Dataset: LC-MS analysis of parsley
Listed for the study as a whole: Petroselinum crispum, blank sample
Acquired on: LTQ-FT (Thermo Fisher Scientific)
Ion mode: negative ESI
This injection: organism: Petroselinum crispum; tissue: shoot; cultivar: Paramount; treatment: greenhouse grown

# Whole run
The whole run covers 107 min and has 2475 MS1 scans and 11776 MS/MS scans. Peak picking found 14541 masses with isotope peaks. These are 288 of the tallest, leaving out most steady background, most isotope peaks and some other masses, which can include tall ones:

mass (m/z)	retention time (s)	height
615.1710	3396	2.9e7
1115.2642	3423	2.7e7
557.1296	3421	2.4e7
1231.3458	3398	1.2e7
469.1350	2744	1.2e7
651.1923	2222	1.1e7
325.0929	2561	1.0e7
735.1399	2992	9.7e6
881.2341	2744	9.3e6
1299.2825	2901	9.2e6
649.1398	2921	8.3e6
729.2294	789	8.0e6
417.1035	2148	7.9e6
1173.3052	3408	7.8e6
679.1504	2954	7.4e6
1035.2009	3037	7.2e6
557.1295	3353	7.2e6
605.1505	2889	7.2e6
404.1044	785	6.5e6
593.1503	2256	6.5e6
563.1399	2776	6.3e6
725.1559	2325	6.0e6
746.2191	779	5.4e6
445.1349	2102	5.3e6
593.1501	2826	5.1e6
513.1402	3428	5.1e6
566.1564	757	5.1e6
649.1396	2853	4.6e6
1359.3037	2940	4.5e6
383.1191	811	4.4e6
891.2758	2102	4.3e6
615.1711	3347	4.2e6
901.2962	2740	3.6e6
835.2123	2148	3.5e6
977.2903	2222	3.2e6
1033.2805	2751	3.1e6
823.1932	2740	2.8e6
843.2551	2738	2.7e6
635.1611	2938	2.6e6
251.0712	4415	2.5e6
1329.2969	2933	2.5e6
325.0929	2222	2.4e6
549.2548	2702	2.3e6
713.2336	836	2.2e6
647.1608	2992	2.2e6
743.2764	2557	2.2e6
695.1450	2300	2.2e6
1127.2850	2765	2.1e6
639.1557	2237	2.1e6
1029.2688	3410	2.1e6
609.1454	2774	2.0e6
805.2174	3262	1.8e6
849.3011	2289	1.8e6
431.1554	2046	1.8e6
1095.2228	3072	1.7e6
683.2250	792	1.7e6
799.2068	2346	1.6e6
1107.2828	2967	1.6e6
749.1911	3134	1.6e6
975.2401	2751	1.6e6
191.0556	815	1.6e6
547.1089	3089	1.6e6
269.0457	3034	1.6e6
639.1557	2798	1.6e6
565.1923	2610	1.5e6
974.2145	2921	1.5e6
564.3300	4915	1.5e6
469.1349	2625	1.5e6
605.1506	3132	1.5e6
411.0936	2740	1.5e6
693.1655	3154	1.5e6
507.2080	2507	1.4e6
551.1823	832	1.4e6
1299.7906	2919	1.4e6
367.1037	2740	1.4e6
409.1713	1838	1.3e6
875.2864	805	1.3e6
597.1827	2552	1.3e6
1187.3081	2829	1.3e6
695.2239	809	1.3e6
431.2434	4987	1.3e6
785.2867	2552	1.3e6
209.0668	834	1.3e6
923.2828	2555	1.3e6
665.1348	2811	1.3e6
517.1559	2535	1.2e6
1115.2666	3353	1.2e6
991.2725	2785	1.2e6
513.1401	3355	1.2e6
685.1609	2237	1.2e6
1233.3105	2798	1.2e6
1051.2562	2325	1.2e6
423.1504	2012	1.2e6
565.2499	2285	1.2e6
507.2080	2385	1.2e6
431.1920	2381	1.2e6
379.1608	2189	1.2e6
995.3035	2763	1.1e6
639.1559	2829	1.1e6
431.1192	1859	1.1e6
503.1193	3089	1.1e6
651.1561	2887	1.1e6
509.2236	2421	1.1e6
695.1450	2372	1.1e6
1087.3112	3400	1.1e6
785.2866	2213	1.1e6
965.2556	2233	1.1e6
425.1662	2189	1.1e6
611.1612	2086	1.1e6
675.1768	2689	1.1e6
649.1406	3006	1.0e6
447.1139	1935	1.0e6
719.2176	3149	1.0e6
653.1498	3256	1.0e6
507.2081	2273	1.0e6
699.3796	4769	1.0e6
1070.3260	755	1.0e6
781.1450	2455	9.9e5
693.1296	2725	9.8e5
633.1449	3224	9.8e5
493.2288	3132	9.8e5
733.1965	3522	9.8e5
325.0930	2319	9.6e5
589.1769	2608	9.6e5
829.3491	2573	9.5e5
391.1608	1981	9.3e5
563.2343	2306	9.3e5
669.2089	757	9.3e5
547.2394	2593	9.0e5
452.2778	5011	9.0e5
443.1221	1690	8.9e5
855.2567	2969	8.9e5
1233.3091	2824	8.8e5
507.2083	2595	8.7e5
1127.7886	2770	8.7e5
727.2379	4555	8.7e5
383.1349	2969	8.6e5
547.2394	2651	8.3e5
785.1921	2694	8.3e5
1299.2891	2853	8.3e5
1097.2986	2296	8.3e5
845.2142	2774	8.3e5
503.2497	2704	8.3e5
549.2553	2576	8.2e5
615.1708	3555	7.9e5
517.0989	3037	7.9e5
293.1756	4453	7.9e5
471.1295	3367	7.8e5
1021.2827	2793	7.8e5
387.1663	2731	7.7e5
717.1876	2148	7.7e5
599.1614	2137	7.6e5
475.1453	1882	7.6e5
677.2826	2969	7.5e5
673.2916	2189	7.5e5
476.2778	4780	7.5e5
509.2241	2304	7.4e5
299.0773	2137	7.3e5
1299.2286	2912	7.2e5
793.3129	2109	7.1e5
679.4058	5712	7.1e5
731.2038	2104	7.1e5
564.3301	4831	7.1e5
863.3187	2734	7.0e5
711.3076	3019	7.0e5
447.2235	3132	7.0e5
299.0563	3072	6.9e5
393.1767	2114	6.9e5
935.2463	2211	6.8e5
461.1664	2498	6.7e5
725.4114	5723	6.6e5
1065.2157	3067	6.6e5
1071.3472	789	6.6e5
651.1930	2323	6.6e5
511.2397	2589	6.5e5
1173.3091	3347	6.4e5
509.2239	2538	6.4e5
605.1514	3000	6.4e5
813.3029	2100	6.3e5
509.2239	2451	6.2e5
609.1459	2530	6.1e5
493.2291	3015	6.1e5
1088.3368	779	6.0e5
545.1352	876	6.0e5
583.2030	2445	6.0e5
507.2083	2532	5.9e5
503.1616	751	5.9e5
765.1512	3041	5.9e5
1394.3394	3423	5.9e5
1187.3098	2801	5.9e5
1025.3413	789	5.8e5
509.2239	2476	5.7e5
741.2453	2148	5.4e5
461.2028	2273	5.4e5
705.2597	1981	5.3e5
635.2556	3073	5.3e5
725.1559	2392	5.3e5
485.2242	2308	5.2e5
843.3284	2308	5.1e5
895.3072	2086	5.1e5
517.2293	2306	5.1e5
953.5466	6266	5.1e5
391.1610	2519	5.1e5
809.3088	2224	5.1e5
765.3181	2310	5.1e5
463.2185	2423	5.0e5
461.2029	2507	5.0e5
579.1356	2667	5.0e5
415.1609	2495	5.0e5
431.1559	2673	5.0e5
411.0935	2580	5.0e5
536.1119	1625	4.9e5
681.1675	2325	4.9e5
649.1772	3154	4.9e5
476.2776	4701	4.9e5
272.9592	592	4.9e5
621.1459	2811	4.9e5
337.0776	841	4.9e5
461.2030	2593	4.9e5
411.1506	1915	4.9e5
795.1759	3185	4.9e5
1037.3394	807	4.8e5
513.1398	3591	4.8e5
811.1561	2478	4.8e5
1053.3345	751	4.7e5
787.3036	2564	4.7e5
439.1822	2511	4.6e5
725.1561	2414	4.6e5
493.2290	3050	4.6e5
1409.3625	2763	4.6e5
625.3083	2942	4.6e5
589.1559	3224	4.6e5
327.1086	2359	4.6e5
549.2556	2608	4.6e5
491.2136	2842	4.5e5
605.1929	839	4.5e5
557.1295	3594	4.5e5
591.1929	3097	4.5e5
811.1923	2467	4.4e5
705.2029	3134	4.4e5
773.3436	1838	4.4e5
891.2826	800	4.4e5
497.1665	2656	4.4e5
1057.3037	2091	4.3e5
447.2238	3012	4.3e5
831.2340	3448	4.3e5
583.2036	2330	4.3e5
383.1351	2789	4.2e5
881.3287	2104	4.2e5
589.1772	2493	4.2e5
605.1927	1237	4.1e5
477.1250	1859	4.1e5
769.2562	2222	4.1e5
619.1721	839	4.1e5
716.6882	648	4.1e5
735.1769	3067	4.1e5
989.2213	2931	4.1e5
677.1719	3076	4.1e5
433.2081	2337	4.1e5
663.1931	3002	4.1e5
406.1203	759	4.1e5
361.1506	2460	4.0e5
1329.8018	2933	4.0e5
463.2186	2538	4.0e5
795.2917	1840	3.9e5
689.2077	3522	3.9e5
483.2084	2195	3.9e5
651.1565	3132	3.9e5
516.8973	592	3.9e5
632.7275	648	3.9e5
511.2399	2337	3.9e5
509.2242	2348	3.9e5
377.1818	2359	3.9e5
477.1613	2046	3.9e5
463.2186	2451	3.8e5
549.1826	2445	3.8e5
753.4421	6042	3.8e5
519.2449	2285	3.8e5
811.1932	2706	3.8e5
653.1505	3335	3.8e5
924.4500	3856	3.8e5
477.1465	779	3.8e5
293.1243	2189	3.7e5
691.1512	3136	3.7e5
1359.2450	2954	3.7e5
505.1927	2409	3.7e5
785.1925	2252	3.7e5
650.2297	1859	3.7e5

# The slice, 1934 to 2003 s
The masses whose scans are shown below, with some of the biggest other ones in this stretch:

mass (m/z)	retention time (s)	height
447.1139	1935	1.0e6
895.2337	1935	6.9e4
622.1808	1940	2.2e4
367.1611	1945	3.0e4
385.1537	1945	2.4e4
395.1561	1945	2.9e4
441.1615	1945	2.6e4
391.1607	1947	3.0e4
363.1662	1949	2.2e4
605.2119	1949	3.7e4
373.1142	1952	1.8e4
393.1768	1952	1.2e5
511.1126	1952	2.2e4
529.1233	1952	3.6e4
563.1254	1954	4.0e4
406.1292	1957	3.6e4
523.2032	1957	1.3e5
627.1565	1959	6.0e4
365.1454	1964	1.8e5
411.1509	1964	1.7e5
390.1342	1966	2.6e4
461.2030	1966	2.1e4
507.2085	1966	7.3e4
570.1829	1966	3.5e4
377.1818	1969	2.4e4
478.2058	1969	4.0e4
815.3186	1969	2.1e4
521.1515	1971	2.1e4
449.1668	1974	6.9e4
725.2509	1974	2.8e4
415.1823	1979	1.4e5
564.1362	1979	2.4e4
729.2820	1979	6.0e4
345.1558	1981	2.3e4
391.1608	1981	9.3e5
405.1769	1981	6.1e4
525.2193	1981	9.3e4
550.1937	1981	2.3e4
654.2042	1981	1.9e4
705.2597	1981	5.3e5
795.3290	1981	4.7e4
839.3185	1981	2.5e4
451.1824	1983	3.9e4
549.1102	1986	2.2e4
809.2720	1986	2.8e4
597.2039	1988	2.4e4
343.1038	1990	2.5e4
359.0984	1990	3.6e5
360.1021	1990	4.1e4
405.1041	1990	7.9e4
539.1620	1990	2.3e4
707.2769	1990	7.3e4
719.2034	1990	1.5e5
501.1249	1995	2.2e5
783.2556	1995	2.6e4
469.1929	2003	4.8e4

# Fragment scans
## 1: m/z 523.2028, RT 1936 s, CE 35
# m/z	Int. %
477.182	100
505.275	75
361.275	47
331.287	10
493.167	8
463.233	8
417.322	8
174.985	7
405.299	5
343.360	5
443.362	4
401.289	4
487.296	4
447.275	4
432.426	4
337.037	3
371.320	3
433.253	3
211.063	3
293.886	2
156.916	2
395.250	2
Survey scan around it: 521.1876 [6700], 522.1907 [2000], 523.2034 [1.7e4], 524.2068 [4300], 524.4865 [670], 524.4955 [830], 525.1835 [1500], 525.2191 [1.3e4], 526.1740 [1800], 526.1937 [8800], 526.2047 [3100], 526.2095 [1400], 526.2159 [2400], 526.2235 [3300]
Best ion formula, uncertain: C22H35O14-. This scan alone may not settle the call. Some main peaks are unassigned, so the spectrum may be mixed.

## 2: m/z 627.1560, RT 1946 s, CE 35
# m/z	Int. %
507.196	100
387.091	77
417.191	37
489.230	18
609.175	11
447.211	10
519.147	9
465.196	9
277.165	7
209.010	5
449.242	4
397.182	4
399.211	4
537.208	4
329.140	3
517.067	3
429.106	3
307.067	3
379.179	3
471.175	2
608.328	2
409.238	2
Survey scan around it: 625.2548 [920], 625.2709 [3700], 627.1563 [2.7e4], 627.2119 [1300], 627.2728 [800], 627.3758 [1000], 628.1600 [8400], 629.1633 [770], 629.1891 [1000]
Best ion formula, uncertain: C27H31O17-. This scan alone may not settle the call. Some main peaks are unassigned, so the spectrum may be mixed.

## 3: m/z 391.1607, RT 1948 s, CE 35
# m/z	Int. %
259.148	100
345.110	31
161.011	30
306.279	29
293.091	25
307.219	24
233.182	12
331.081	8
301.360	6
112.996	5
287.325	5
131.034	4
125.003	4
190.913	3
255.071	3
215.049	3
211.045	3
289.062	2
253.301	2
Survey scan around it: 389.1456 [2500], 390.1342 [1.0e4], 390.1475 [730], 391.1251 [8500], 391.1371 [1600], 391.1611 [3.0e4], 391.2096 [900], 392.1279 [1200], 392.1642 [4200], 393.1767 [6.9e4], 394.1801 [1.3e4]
Best ion formula, uncertain: C17H27O10-. This scan alone may not settle the call. Some main peaks are unassigned, so the spectrum may be mixed.

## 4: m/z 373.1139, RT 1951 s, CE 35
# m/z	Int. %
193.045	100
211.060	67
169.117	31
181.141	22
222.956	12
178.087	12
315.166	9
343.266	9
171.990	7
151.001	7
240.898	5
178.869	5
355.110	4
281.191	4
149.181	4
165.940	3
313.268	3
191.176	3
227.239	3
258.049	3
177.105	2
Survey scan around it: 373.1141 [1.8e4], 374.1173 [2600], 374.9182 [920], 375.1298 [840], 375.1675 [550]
Likely formula C16H22O10 ([M-H]-, ion C16H21O10-). Some main peaks are unassigned, so the spectrum may be mixed.

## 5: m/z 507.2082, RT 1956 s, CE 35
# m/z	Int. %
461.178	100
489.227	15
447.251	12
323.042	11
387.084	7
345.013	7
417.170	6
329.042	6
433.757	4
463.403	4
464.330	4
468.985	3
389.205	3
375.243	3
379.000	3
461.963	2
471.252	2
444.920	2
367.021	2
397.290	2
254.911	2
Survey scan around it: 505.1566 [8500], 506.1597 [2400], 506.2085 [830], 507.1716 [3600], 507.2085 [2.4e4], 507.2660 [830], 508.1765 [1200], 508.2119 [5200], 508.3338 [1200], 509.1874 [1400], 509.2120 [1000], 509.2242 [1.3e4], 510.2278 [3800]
Best ion formula, uncertain: C22H35O13-. This scan alone may not settle the call. Some main peaks are unassigned, so the spectrum may be mixed.

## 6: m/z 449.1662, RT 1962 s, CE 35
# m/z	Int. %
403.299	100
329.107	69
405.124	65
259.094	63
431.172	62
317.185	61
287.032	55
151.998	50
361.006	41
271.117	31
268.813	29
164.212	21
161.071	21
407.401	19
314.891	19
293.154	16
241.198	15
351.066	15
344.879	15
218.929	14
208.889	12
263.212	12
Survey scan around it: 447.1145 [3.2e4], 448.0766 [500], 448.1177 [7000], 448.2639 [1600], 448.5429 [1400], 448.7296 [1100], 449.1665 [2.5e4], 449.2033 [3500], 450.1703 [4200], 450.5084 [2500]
Best ion formula, uncertain: C19H29O12-. This scan alone may not settle the call. Some main peaks are unassigned, so the spectrum may be mixed.

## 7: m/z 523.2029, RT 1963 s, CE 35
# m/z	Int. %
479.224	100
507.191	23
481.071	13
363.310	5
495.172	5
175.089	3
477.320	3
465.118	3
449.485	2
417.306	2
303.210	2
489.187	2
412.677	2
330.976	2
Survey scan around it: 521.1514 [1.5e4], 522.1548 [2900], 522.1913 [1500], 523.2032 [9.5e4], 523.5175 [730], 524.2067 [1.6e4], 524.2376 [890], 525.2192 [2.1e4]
Best ion formula, uncertain: C22H35O14-. This scan alone may not settle the call. Some main peaks are unassigned, so the spectrum may be mixed.

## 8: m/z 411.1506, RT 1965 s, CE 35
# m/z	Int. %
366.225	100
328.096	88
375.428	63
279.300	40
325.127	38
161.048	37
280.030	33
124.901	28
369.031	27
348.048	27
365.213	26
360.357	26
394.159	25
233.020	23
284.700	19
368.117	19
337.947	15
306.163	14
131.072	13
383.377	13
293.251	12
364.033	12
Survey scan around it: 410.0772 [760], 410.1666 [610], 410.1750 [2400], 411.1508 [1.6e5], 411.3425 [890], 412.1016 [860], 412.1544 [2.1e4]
Best ion formula, uncertain: C16H27O12-. Some main peaks are unassigned, so the spectrum may be mixed.

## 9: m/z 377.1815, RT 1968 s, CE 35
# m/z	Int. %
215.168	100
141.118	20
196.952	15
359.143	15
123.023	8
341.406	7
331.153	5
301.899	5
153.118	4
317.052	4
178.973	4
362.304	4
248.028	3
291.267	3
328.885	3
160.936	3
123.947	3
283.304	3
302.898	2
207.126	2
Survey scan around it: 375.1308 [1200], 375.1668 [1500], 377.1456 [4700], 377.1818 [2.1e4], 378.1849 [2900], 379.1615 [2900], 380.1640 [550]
Best ion formula, uncertain: C17H29O9-. Some main peaks are unassigned, so the spectrum may be mixed.

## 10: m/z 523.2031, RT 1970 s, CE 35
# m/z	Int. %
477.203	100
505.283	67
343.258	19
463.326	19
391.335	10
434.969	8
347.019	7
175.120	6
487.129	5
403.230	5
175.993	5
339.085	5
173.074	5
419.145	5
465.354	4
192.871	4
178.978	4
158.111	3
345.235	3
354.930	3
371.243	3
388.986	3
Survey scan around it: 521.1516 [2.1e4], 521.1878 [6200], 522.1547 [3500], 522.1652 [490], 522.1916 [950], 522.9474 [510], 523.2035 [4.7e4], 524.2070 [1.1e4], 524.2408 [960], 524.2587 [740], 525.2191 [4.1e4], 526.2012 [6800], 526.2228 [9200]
Best ion formula, uncertain: C22H35O14-. Some main peaks are unassigned, so the spectrum may be mixed.

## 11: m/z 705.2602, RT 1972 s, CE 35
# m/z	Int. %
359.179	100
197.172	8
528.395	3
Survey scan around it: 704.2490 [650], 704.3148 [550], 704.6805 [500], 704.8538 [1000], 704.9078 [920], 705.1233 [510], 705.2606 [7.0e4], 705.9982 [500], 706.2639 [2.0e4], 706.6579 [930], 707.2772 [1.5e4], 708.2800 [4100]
Best ion formula, uncertain: C31H45O18-. This scan alone may not settle the call.
Annotated peaks: 359.179 C28H23-

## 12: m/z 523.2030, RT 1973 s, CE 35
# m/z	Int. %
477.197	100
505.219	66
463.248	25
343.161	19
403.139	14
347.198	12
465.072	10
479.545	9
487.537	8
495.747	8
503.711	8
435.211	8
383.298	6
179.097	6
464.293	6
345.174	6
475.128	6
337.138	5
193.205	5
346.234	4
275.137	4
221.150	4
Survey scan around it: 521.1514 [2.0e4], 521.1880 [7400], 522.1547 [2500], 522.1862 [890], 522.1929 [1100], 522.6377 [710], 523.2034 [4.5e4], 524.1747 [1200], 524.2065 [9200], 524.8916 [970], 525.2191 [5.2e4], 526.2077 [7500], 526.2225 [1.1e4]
Best ion formula, uncertain: C22H35O14-.
Annotated peaks: 343.161 C13H27O10-; 403.139 C21H23O8-; 477.197 C21H33O12-

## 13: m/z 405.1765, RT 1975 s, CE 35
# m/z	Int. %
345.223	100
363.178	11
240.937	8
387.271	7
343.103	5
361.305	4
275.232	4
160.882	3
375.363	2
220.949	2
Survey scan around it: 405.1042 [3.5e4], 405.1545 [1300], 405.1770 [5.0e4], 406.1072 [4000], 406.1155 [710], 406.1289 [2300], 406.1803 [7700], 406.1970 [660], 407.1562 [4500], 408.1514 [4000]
Best ion formula, uncertain: C18H29O10-. This scan alone may not settle the call. Some main peaks are unassigned, so the spectrum may be mixed.

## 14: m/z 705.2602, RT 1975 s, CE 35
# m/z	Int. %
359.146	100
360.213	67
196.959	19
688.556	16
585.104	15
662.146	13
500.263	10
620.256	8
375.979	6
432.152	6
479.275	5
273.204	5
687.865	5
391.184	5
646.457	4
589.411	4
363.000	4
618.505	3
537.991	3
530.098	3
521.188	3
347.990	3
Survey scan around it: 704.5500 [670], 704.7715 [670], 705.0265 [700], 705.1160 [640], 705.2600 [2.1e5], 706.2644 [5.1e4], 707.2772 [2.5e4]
Best ion formula, uncertain: C31H45O18-. This scan alone may not settle the call.

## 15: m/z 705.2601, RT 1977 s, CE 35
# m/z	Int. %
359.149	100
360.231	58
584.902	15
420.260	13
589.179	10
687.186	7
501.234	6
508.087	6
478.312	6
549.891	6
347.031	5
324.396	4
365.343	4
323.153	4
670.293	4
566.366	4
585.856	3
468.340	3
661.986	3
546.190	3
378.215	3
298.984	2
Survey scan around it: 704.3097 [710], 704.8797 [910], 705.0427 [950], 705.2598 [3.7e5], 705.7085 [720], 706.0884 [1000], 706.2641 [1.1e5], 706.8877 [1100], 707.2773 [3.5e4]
Best ion formula, uncertain: C31H45O18-.
Annotated peaks: 359.149 C20H23O6-; 360.231 C22H32O4-•; 501.234 C24H37O11-; 589.179 C25H33O16-

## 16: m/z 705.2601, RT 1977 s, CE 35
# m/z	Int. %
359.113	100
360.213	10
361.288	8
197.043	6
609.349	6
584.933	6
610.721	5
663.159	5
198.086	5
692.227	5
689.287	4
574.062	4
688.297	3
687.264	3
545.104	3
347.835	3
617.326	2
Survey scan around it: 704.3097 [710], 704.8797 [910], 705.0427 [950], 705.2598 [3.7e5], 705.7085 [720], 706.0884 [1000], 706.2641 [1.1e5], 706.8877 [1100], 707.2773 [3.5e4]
Best ion formula, uncertain: C31H45O18-. This scan alone may not settle the call.
Annotated peaks: 359.113 C19H19O7-

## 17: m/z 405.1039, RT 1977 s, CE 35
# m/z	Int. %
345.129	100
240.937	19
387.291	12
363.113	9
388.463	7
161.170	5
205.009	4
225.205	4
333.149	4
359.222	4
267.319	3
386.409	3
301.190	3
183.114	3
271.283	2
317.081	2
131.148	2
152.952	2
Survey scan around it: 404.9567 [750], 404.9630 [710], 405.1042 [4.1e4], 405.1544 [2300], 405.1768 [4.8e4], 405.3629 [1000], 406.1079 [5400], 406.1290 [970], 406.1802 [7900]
Best ion formula, uncertain: C16H21O12-. This ion alone may not settle the call. Some main peaks are unassigned, so the spectrum may be mixed. The spectrum may be mixed.

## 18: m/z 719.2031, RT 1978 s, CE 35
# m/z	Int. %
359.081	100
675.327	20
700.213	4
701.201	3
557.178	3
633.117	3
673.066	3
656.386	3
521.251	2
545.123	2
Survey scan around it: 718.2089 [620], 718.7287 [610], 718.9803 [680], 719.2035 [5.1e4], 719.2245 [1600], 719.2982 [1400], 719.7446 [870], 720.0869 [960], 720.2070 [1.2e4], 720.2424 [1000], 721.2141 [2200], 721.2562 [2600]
Candidate ion formulas, none certain: C24H40N4O19P- 0.43. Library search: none.

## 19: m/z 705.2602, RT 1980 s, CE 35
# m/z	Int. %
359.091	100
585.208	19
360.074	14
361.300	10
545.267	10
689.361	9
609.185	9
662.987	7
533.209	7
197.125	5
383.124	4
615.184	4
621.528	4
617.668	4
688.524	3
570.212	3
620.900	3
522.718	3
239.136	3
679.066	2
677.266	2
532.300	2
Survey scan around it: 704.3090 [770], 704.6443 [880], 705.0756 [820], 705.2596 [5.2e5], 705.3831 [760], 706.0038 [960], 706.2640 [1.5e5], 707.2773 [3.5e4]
Best ion formula, uncertain: C31H45O18-. This scan alone may not settle the call.
Annotated peaks: 359.091 C22H15O5-; 533.209 C20H37O16-; 609.185 C28H33O15-

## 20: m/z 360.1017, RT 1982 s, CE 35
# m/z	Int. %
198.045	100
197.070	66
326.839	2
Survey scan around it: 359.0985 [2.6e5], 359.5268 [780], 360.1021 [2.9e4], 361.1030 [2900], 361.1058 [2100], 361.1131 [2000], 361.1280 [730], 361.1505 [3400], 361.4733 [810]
Best ion formula, uncertain: C15H19O10-. What was isolated is the M+1 isotope of that ion.

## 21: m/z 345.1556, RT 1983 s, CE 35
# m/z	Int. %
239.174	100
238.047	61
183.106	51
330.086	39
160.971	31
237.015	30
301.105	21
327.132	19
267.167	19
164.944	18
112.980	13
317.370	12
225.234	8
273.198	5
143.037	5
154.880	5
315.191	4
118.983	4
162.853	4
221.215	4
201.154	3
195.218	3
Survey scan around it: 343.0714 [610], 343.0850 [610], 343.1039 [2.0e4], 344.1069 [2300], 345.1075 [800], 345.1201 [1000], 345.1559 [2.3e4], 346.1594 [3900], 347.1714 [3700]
Best ion formula, uncertain: C16H25O8-. This ion alone may not settle the call. Some main peaks are unassigned, so the spectrum may be mixed.

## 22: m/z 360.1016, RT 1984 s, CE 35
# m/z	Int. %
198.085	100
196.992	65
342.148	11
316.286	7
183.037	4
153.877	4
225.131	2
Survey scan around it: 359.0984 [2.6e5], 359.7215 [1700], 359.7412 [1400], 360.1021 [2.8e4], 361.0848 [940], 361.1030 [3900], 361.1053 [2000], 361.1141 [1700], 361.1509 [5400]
The ion is C15H19O10-. What was isolated is the M+1 isotope of that ion.

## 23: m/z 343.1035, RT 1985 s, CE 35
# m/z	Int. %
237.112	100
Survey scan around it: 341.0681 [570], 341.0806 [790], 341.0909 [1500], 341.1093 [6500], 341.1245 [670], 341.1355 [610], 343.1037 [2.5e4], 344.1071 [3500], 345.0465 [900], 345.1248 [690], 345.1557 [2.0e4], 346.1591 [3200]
Best ion formula, uncertain: C15H19O9-.

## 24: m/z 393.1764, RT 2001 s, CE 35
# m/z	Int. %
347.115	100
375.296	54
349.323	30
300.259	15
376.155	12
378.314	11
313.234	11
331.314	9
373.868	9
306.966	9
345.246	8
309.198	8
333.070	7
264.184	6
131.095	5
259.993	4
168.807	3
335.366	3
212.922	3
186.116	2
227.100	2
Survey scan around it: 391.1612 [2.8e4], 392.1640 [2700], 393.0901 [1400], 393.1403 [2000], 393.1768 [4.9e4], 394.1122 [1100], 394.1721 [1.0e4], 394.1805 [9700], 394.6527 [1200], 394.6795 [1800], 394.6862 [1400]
Best ion formula, uncertain: C17H29O10-. This ion alone may not settle the call. Some main peaks are unassigned, so the spectrum may be mixed.

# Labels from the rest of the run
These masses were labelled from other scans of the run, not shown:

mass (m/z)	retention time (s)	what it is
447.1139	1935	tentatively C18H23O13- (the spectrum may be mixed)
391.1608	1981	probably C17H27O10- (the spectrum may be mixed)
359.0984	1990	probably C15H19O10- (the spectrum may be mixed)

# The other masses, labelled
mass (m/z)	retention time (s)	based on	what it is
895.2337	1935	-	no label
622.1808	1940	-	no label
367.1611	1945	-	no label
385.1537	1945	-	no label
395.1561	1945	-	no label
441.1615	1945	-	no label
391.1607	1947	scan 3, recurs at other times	tentatively C17H27O10- (the spectrum may be mixed) (perhaps background, or a peak's tail)
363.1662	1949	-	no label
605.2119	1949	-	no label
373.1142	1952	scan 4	probably C16H22O10 [M-H]- (the spectrum may be mixed)
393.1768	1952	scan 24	tentatively C17H29O10- (the spectrum may be mixed)
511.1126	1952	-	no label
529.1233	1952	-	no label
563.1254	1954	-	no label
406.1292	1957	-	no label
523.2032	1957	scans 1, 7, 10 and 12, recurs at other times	tentatively C22H35O14- (the spectrum may be mixed) (perhaps background, or a peak's tail)
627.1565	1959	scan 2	tentatively C27H31O17- (the spectrum may be mixed)
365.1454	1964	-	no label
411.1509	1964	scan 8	tentatively C16H27O12- (the spectrum may be mixed)
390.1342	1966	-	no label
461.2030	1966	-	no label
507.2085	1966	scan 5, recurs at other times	tentatively C22H35O13- (the spectrum may be mixed) (perhaps background, or a peak's tail)
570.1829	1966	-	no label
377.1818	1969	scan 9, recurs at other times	tentatively C17H29O9- (the spectrum may be mixed) (perhaps background, or a peak's tail)
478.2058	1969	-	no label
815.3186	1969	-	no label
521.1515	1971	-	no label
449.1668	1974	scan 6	tentatively C19H29O12- (the spectrum may be mixed)
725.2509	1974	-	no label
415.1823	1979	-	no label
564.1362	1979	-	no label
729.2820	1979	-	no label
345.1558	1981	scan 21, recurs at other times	tentatively C16H25O8- (the spectrum may be mixed) (perhaps background, or a peak's tail)
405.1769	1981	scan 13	tentatively C18H29O10- (the spectrum may be mixed)
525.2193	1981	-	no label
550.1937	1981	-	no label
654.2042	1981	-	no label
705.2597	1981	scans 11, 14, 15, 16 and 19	tentatively C31H45O18-
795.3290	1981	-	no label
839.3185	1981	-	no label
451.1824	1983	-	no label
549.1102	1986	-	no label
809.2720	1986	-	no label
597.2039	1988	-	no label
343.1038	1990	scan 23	tentatively C15H19O9-
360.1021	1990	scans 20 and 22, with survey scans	probably an isotope peak of 359.0984
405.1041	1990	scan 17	tentatively C16H21O12- (the spectrum may be mixed)
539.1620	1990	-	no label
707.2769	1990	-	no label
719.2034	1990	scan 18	no label
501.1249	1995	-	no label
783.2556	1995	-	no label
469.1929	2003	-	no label